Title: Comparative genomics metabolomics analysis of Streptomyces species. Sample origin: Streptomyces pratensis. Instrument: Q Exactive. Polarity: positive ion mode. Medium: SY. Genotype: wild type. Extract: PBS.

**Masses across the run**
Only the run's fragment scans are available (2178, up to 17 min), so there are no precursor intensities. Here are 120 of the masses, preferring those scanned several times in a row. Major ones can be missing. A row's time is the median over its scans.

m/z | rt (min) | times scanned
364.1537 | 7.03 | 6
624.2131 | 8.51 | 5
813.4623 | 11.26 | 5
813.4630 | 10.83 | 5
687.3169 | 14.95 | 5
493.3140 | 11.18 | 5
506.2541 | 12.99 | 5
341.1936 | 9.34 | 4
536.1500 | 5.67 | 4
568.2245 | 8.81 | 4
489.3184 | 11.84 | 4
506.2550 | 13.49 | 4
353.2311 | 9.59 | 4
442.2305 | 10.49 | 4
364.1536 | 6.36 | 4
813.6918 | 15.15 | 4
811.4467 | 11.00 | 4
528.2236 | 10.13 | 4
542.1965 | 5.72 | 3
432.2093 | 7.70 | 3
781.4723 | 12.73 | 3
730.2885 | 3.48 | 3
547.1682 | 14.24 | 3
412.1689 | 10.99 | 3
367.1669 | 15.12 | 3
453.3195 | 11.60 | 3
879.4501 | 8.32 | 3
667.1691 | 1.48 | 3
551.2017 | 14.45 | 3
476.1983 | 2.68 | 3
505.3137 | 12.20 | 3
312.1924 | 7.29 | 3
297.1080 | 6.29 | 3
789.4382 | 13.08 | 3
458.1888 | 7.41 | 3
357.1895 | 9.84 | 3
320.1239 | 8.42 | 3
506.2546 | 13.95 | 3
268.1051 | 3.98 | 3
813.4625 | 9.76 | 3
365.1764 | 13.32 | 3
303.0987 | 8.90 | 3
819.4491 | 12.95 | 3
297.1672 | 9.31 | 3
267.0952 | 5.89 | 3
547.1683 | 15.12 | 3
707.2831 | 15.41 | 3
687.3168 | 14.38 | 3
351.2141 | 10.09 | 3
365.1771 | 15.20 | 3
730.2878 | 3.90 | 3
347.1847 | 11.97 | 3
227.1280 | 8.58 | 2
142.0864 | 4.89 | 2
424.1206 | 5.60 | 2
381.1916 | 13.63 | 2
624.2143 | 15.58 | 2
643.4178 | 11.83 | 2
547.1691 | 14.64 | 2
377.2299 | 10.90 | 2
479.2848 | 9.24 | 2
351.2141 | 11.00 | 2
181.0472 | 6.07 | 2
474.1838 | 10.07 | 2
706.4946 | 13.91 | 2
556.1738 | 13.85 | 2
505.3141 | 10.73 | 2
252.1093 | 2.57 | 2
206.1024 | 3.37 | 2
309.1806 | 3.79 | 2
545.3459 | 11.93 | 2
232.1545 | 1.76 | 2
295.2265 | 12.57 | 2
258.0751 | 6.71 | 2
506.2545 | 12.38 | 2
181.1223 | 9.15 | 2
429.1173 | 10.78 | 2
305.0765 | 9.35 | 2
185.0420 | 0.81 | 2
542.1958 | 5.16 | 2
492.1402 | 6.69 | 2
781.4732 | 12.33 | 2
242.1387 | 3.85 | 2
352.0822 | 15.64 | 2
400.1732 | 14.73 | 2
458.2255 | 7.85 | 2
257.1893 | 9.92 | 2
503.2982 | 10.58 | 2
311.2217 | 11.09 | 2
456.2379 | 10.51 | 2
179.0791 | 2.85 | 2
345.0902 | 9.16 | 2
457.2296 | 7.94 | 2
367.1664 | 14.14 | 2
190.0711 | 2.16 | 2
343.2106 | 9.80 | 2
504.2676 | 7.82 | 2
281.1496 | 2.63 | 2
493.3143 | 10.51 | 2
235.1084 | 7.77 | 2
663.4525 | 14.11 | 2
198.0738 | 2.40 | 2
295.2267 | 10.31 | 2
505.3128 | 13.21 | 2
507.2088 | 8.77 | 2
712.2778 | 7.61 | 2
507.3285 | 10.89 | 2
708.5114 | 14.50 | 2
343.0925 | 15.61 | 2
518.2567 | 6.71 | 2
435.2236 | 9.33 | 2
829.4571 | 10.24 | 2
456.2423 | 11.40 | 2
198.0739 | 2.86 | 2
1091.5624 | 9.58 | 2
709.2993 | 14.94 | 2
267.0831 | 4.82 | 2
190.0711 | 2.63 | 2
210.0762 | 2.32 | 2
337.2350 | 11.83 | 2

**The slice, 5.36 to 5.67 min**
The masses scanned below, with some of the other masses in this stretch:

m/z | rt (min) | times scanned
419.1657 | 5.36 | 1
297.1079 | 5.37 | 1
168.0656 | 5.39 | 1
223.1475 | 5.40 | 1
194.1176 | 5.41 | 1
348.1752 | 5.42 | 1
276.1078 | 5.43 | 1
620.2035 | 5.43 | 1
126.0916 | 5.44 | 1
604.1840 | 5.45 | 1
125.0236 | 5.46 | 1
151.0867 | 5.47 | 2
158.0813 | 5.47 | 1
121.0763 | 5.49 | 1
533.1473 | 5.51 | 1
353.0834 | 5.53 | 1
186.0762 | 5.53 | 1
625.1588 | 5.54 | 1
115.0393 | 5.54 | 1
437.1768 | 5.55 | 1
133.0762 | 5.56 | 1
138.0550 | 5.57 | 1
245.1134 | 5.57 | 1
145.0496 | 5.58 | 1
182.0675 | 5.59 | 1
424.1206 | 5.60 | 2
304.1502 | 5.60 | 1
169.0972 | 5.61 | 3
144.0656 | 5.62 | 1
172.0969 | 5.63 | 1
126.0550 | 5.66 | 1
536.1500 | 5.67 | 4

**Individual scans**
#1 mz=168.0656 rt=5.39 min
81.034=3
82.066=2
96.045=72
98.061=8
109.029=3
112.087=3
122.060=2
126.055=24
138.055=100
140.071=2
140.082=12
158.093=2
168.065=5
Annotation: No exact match. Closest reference: N-acetylglucosamine, CC(=O)NC1C(O)OC(CO)C(O)C1O ([M+H-2H2O]+ 186.0761), shifted by -18.0106 (-H2O). 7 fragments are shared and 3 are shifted. That gives C8H10NO3+. The formula is firmer than the structure.
Fragment ions:
- 81.034: C5H5O+ (loss of C3H5NO2)
- 96.045: C5H6NO+ (loss of C3H4O2)
- 98.061: C5H8NO+ (loss of C3H2O2)
- 109.029: C6H5O2+ (loss of C2H5NO)
- 126.055: C6H8NO2+ (loss of C2H2O)
- 138.055: C7H8NO2+ (loss of CH2O)
- 168.065: precursor

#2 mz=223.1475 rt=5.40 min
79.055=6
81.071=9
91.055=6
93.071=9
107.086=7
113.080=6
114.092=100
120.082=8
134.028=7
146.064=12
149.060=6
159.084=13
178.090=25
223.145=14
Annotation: Precursor loses C2H7N to 178.090. Fragments with one fitting formula: 107.086 C8H11+. Ranked ion formulas (unconfirmed): C9H23N2O2S+ 0.37.

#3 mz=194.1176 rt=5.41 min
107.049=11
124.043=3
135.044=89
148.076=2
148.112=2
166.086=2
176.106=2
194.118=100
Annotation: Composition C11H16NO2+; not identified further.
Fragment ions:
- 107.049: C7H7O+ (loss of C4H9NO)
- 135.044: C8H7O2+ (loss of C3H9N)
- 194.118: precursor

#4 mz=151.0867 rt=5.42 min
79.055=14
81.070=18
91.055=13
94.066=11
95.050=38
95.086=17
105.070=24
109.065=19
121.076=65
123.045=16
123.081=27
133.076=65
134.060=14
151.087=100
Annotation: Composition C8H11N2O+; not identified further.
Fragment ions:
- 79.055: C6H7+ (loss of C2H4N2O)
- 81.070: C6H9+ (loss of C2H2N2O)
- 91.055: C7H7+ (loss of CH4N2O)
- 94.066: C6H8N+ (loss of C2H3NO)
- 95.050: C6H7O+ (loss of C2H4N2)
- 95.086: C7H11+ (loss of CN2O)
- 109.065: C7H9O+ (loss of CH2N2)
- 121.076: C7H9N2+ (loss of CH2O)
- 133.076: C8H9N2+ (loss of H2O)
- 134.060: C8H8NO+ (loss of NH3)
- 151.087: precursor

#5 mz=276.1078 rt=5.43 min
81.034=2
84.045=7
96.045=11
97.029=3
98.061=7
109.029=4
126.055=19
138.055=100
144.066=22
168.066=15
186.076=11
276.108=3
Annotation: Composition C11H18NO7+; not identified further. Class: Organooxygen compounds.
Fragment ions:
- 84.045: C4H6NO+
- 96.045: C5H6NO+
- 98.061: C5H8NO+
- 109.029: C6H5O2+
- 126.055: C6H8NO2+
- 138.055: C7H8NO2+
- 144.066: C6H10NO3+
- 168.066: C8H10NO3+
- 186.076: C8H12NO4+ (loss of C3H6O3)
- 276.108: precursor

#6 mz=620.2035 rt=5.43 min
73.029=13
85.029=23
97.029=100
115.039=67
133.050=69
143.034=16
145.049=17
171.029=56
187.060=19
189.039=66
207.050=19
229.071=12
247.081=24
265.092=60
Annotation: [M+NH4]+ of C22H34O19; a weak lead is Ribocitrin, O=C(O)CCC(CC(=O)O)(OC1OC(CO)C(OC2OC(CO)C(O)C2OC2OC(CO)C(O)C2O)C1O)C(=O)O or something close to it. Class: Organooxygen compounds.
Fragment ions:
- 73.029: C3H5O2+
- 85.029: C4H5O2+
- 97.029: C5H5O2+
- 115.039: C5H7O3+
- 133.050: C5H9O4+
- 143.034: C6H7O4+
- 145.049: C6H9O4+
- 171.029: C7H7O5+
- 187.060: C8H11O5+
- 189.039: C7H9O6+
- 207.050: C7H11O7+
- 229.071: C10H13O6+
- 247.081: C10H15O7+
- 265.092: C10H17O8+
Possible structures for C22H34O19 [M+NH4]+ (probability):
- Ribocitrin, O=C(O)CCC(CC(=O)O)(OC1OC(CO)C(OC2OC(CO)C(O)C2OC2OC(CO)C(O)C2O)C1O)C(=O)O: 0.26
- O=C(O)CCC(CC(=O)O)(OC1OC(CO)C(OC2OC(CO)C(O)C2O)C1OC1OC(CO)C(O)C1O)C(=O)O: 0.11
- not listed: 0.63

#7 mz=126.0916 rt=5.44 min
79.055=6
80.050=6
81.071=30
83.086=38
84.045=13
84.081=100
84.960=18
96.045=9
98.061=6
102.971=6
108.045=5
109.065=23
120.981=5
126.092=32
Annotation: Composition C7H12NO+; not identified further.
Fragment ions:
- 79.055: C6H7+ (loss of CH5NO)
- 80.050: C5H6N+ (loss of C2H6O)
- 81.071: C6H9+ (loss of CH3NO)
- 83.086: C6H11+ (loss of HNCO)
- 84.045: C4H6NO+ (loss of C3H6)
- 84.081: C5H10N+ (loss of C2H2O)
- 96.045: C5H6NO+ (loss of C2H6)
- 98.061: C5H8NO+ (loss of C2H4)
- 109.065: C7H9O+ (loss of NH3)
- 126.092: precursor

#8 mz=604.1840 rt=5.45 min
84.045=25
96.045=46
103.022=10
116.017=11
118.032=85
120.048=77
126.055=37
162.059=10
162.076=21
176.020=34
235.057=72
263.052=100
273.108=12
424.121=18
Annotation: Precursor loses C6H12O6 to 424.121. Fragments with one fitting formula: 162.076 C6H12NO4+, 126.055 C6H8NO2+, 96.045 C5H6NO+, 84.045 C4H6NO+.

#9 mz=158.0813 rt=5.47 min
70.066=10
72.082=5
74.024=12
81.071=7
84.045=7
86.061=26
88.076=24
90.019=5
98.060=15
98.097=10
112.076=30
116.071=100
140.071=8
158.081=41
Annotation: C7H12NO3+; most likely C7H11NO3 as [M+H]+. No structure assigned.
Fragment ions:
- 70.066: C4H8N+ (loss of C3H4O3)
- 72.082: C4H10N+ (loss of C3H2O3)
- 74.024: C2H4NO2+ (loss of C5H8O)
- 81.071: C6H9+ (loss of CH3NO3)
- 84.045: C4H6NO+ (loss of C3H6O2)
- 86.061: C4H8NO+ (loss of C3H4O2)
- 88.076: C4H10NO+ (loss of C3H2O2)
- 90.019: C2H4NO3+ (loss of C5H8)
- 98.060: C5H8NO+ (loss of C2H4O2)
- 112.076: C6H10NO+ (loss of CH2O2)
- 116.071: C5H10NO2+ (loss of C2H2O)
- 140.071: C7H10NO2+ (loss of H2O)
- 158.081: precursor

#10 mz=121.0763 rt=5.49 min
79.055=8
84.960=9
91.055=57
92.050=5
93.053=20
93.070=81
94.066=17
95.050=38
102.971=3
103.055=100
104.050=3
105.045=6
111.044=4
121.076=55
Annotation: C7H9N2+; most likely C7H8N2 as [M+H]+. No structure assigned.

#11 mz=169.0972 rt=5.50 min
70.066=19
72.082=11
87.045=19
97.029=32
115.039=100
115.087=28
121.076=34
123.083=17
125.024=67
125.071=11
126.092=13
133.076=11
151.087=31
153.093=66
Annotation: C8H13N2O2+; most likely C8H12N2O2 as [M+H]+. No structure assigned. Some main peaks are unassigned, so the spectrum may be mixed.

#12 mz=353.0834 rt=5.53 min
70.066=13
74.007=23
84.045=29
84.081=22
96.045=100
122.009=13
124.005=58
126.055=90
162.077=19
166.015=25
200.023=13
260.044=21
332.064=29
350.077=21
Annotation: Ion formula probably C12H21N2O6S2+. A better scan would help confirm this.
Fragment ions:
- 70.066: C4H8N+
- 74.007: C2H4NS+
- 84.045: C4H6NO+
- 84.081: C5H10N+
- 96.045: C5H6NO+
- 126.055: C6H8NO2+
- 162.077: C6H12NO4+
- 200.023: C4H10NO6S+
Possible structures for C12H22N2O7S2 [M+H-H2O]+ (probability):
- CSSCC(NC(C)=O)C(=O)NC1C(O)OC(CO)C(O)C1O (in silico): 0.12
- not listed: 0.88

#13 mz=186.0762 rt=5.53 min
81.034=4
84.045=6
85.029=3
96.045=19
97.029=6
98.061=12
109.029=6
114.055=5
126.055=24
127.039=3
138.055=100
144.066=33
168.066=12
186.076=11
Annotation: Composition C8H12NO4+; not identified further. Class: Organooxygen compounds.
Fragment ions:
- 81.034: C5H5O+
- 84.045: C4H6NO+
- 96.045: C5H6NO+ (loss of C3H6O3)
- 97.029: C5H5O2+ (loss of C3H7NO2)
- 98.061: C5H8NO+ (loss of C3H4O3)
- 109.029: C6H5O2+ (loss of C2H7NO2)
- 114.055: C5H8NO2+ (loss of C3H4O2)
- 126.055: C6H8NO2+ (loss of C2H4O2)
- 138.055: C7H8NO2+ (loss of CH4O2)
- 144.066: C6H10NO3+ (loss of C2H2O)
- 168.066: C8H10NO3+ (loss of H2O)
- 186.076: precursor

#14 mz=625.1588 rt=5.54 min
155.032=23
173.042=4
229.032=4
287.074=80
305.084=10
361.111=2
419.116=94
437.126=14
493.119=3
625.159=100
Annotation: C22H34NaO19+; most likely C22H34O19 as [M+Na]+. No structure assigned. Class: Organooxygen compounds.
Fragment ions:
- 155.032: C5H8NaO4+
- 173.042: C5H10NaO5+
- 229.032: C7H10NaO7+
- 287.074: C10H16NaO8+
- 305.084: C10H18NaO9+
- 419.116: C15H24NaO12+
- 437.126: C15H26NaO13+
- 625.159: precursor
Possible structures for C22H34O19 [M+Na]+ (probability):
- Ribocitrin, O=C(O)CCC(CC(=O)O)(OC1OC(CO)C(OC2OC(CO)C(O)C2OC2OC(CO)C(O)C2O)C1O)C(=O)O: 0.46
- O=C(O)CCC(CC(=O)O)(OC1OC(CO)C(OC2OC(CO)C(O)C2O)C1OC1OC(CO)C(O)C1O)C(=O)O: 0.18
- not listed: 0.36

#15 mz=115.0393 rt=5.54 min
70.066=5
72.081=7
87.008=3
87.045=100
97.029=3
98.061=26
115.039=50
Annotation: Ion formula probably C5H7O3+.
Fragment ions:
- 87.045: C4H7O2+ (loss of CO)
- 115.039: precursor

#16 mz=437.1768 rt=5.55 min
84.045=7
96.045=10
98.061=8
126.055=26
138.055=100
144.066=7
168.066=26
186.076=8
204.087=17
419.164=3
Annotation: [M+H]+ of C17H28N2O11; a weak lead is (NAG)(anMUR)-None, CC(=O)NC1C(OC2C3COC(O3)C(N)C2OC(C)C(=O)O)OC(CO)C(O)C1O or something close to it. Class: Organooxygen compounds.
Fragment ions:
- 84.045: C4H6NO+
- 96.045: C5H6NO+
- 98.061: C5H8NO+
- 126.055: C6H8NO2+
- 138.055: C7H8NO2+
- 144.066: C6H10NO3+
- 168.066: C8H10NO3+
- 186.076: C8H12NO4+
- 204.087: C8H14NO5+
Possible structures for C17H28N2O11 [M+H]+ (probability):
- (NAG)(anMUR)-None, CC(=O)NC1C(OC2C3COC(O3)C(N)C2OC(C)C(=O)O)OC(CO)C(O)C1O: 0.10
- not listed: 0.90

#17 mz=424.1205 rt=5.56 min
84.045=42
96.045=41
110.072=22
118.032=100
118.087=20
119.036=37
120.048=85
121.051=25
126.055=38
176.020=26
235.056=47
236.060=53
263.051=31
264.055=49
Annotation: Fragments with one fitting formula: 126.055 C6H8NO2+, 118.087 C5H12NO2+, 110.072 C5H8N3+, 96.045 C5H6NO+, 84.045 C4H6NO+.

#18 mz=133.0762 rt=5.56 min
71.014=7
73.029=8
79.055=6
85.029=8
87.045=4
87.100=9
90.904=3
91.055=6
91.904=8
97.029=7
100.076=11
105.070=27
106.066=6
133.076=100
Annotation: C8H9N2+; most likely C8H8N2 as [M+H]+. No structure assigned.

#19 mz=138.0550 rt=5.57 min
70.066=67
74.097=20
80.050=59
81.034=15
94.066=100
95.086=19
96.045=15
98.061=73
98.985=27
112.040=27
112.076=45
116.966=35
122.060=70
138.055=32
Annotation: Composition C7H8NO2+; not identified further. Possibly formed in the source.
Fragment ions:
- 80.050: C5H6N+ (loss of C2H2O2)
- 81.034: C5H5O+ (loss of C2H3NO)
- 94.066: C6H8N+ (loss of CO2)
- 96.045: C5H6NO+ (loss of C2H2O)
- 112.040: C5H6NO2+ (loss of C2H2)
- 138.055: precursor

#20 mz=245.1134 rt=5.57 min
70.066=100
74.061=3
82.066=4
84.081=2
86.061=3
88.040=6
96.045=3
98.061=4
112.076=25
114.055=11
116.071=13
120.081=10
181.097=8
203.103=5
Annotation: C10H17N2O5+; most likely C10H16N2O5 as [M+H]+. No structure assigned. Class: Carboxylic acids and derivatives.
Fragment ions:
- 70.066: C4H8N+
- 82.066: C5H8N+
- 88.040: C3H6NO2+
- 112.076: C6H10NO+
- 114.055: C5H8NO2+
- 116.071: C5H10NO2+
- 120.081: C8H10N+
- 181.097: C9H13N2O2+ (loss of CH2O2 + H2O)
- 203.103: C8H15N2O4+ (loss of C2H2O)
Possible structures for C10H16N2O5 [M+H]+ (probability):
- CC(=O)N1CCCC1C(=O)NC(CO)C(=O)O (in silico): 0.09
- Prolylglutamic acid, O=C(O)CCC(NC(=O)C1CCCN1)C(=O)O: 0.03
- not listed: 0.88

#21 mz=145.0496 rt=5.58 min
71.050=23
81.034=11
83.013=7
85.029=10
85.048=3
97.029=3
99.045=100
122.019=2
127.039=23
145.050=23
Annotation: Composition C6H9O4+; not identified further.
Fragment ions:
- 71.050: C4H7O+ (loss of C2H2O3)
- 81.034: C5H5O+ (loss of CH2O2 + H2O)
- 83.013: C4H3O2+ (loss of C2H6O2)
- 85.029: C4H5O2+ (loss of C2H4O2)
- 99.045: C5H7O2+ (loss of CH2O2)
- 127.039: C6H7O3+ (loss of H2O)
- 145.050: precursor

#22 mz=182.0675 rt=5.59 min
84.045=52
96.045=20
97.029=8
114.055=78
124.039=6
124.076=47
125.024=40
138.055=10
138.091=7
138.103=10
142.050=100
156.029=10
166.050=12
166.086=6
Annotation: Composition C6H8N5O2+; not identified further. A better scan would help confirm this.

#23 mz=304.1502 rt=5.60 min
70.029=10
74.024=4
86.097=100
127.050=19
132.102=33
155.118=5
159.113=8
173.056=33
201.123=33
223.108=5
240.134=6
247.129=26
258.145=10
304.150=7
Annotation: C12H22N3O6+; most likely C12H21N3O6 as [M+H]+. No structure assigned.
Fragment ions:
- 70.029: C3H4NO+
- 86.097: C5H12N+
- 127.050: C5H7N2O2+
- 132.102: C6H14NO2+
- 155.118: C8H15N2O+
- 159.113: C7H15N2O2+
- 173.056: C6H9N2O4+
- 201.123: C9H17N2O3+
- 223.108: C11H15N2O3+
- 240.134: C11H18N3O3+ (loss of CH2O2 + H2O)
- 247.129: C10H19N2O5+ (loss of C2H3NO)
- 258.145: C11H20N3O4+ (loss of CH2O2)
- 304.150: precursor
Possible structures for C12H21N3O6 [M+H]+ (probability):
- Asp-Gly-Ile, CCC(C)C(NC(=O)CNC(=O)C(N)CC(=O)O)C(=O)O: 0.09
- Asp-Gly-Leu, CC(C)CC(NC(=O)CNC(=O)C(N)CC(=O)O)C(=O)O: 0.05
- Gly-Asp-Ile, CCC(C)C(NC(=O)C(CC(=O)O)NC(=O)CN)C(=O)O: 0.03
- not listed: 0.83

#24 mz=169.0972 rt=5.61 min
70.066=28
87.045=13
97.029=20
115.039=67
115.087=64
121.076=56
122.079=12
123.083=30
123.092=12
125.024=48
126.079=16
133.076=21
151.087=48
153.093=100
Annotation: C8H13N2O2+; most likely C8H12N2O2 as [M+H]+. No structure assigned.
Fragment ions:
- 70.066: C4H8N+ (loss of C4H5NO2)
- 87.045: C4H7O2+ (loss of C4H6N2)
- 97.029: C5H5O2+ (loss of C3H8N2)
- 115.087: C5H11N2O+ (loss of C3H2O)
- 121.076: C7H9N2+ (loss of CH4O2)
- 123.092: C7H11N2+ (loss of CH2O2)
- 133.076: C8H9N2+ (loss of 2 H2O)
- 151.087: C8H11N2O+ (loss of H2O)

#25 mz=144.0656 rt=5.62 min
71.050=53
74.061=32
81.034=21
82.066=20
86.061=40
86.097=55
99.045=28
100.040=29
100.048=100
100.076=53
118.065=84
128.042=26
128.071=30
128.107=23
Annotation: Composition C6H10NO3+; not identified further.

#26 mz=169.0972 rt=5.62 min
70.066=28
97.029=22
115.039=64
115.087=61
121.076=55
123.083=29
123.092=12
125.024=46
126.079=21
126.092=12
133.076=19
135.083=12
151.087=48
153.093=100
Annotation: C8H13N2O2+; most likely C8H12N2O2 as [M+H]+. No structure assigned.
Fragment ions:
- 70.066: C4H8N+ (loss of C4H5NO2)
- 97.029: C5H5O2+ (loss of C3H8N2)
- 115.087: C5H11N2O+ (loss of C3H2O)
- 121.076: C7H9N2+ (loss of CH4O2)
- 123.092: C7H11N2+ (loss of CH2O2)
- 126.092: C7H12NO+ (loss of HNCO)
- 133.076: C8H9N2+ (loss of 2 H2O)
- 151.087: C8H11N2O+ (loss of H2O)

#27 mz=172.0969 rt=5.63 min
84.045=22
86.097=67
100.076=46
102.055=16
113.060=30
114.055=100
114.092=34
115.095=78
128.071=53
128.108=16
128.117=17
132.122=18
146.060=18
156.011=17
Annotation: C8H14NO3+; most likely C8H13NO3 as [M+H]+. No structure assigned.
Fragment ions:
- 84.045: C4H6NO+ (loss of C4H8O2)
- 86.097: C5H12N+ (loss of C3H2O3)
- 100.076: C5H10NO+ (loss of C3H4O2)
- 102.055: C4H8NO2+ (loss of C4H6O)
- 113.060: C6H9O2+ (loss of C2H5NO)
- 114.055: C5H8NO2+ (loss of C3H6O)
- 114.092: C6H12NO+ (loss of C2H2O2)
- 128.071: C6H10NO2+ (loss of C2H4O)
- 128.108: C7H14NO+ (loss of CO2)

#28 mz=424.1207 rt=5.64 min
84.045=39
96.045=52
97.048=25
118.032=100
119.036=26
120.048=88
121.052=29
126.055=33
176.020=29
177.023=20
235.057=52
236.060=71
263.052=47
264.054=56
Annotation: Fragments with one fitting formula: 126.055 C6H8NO2+, 96.045 C5H6NO+, 84.045 C4H6NO+. Ranked ion formulas (unconfirmed): C15H26N3O7S2+ 0.25.

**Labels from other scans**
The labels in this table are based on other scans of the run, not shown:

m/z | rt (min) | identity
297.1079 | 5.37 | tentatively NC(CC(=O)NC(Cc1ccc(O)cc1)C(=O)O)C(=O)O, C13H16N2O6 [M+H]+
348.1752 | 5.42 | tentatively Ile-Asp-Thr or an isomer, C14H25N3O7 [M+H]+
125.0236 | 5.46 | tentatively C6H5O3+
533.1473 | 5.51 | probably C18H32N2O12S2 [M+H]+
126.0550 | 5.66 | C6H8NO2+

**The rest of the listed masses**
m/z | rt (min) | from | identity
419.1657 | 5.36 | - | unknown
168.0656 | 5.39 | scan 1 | C8H10NO3+
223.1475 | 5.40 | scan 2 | unknown
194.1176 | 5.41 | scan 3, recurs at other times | C11H16NO2+ (perhaps background, or a peak's tail)
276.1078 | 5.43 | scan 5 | C11H18NO7+
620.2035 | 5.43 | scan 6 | tentatively Ribocitrin or an isomer, C22H34O19 [M+NH4]+
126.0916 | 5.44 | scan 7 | C7H12NO+
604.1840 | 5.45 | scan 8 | unknown
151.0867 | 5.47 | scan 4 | C8H11N2O+
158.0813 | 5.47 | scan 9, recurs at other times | probably C7H11NO3 [M+H]+ (perhaps background, or a peak's tail)
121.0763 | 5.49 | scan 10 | probably C7H8N2 [M+H]+
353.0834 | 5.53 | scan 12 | tentatively C12H21N2O6S2+
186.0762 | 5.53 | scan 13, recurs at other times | C8H12NO4+ (perhaps background, or a peak's tail)
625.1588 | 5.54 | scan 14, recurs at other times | probably C22H34O19 [M+Na]+ (perhaps background, or a peak's tail)
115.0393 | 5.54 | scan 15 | tentatively C5H7O3+
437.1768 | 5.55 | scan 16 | tentatively (NAG)(anMUR)-None or an isomer, C17H28N2O11 [M+H]+
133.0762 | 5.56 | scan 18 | probably C8H8N2 [M+H]+
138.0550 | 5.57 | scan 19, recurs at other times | C7H8NO2+ (perhaps background, or a peak's tail)
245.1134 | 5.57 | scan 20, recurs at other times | probably C10H16N2O5 [M+H]+ (perhaps background, or a peak's tail)
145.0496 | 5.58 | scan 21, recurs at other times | C6H9O4+ (perhaps background, or a peak's tail)
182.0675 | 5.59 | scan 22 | probably C6H8N5O2+
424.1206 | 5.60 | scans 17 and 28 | unknown
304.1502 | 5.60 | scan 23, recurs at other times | probably C12H21N3O6 [M+H]+ (perhaps background, or a peak's tail)
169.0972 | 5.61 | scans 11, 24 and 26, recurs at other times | probably C8H12N2O2 [M+H]+ (the spectrum may be mixed) (perhaps background, or a peak's tail)
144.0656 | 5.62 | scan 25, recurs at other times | probably C6H10NO3+ (perhaps background, or a peak's tail)
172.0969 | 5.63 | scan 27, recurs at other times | probably C8H13NO3 [M+H]+ (perhaps background, or a peak's tail)
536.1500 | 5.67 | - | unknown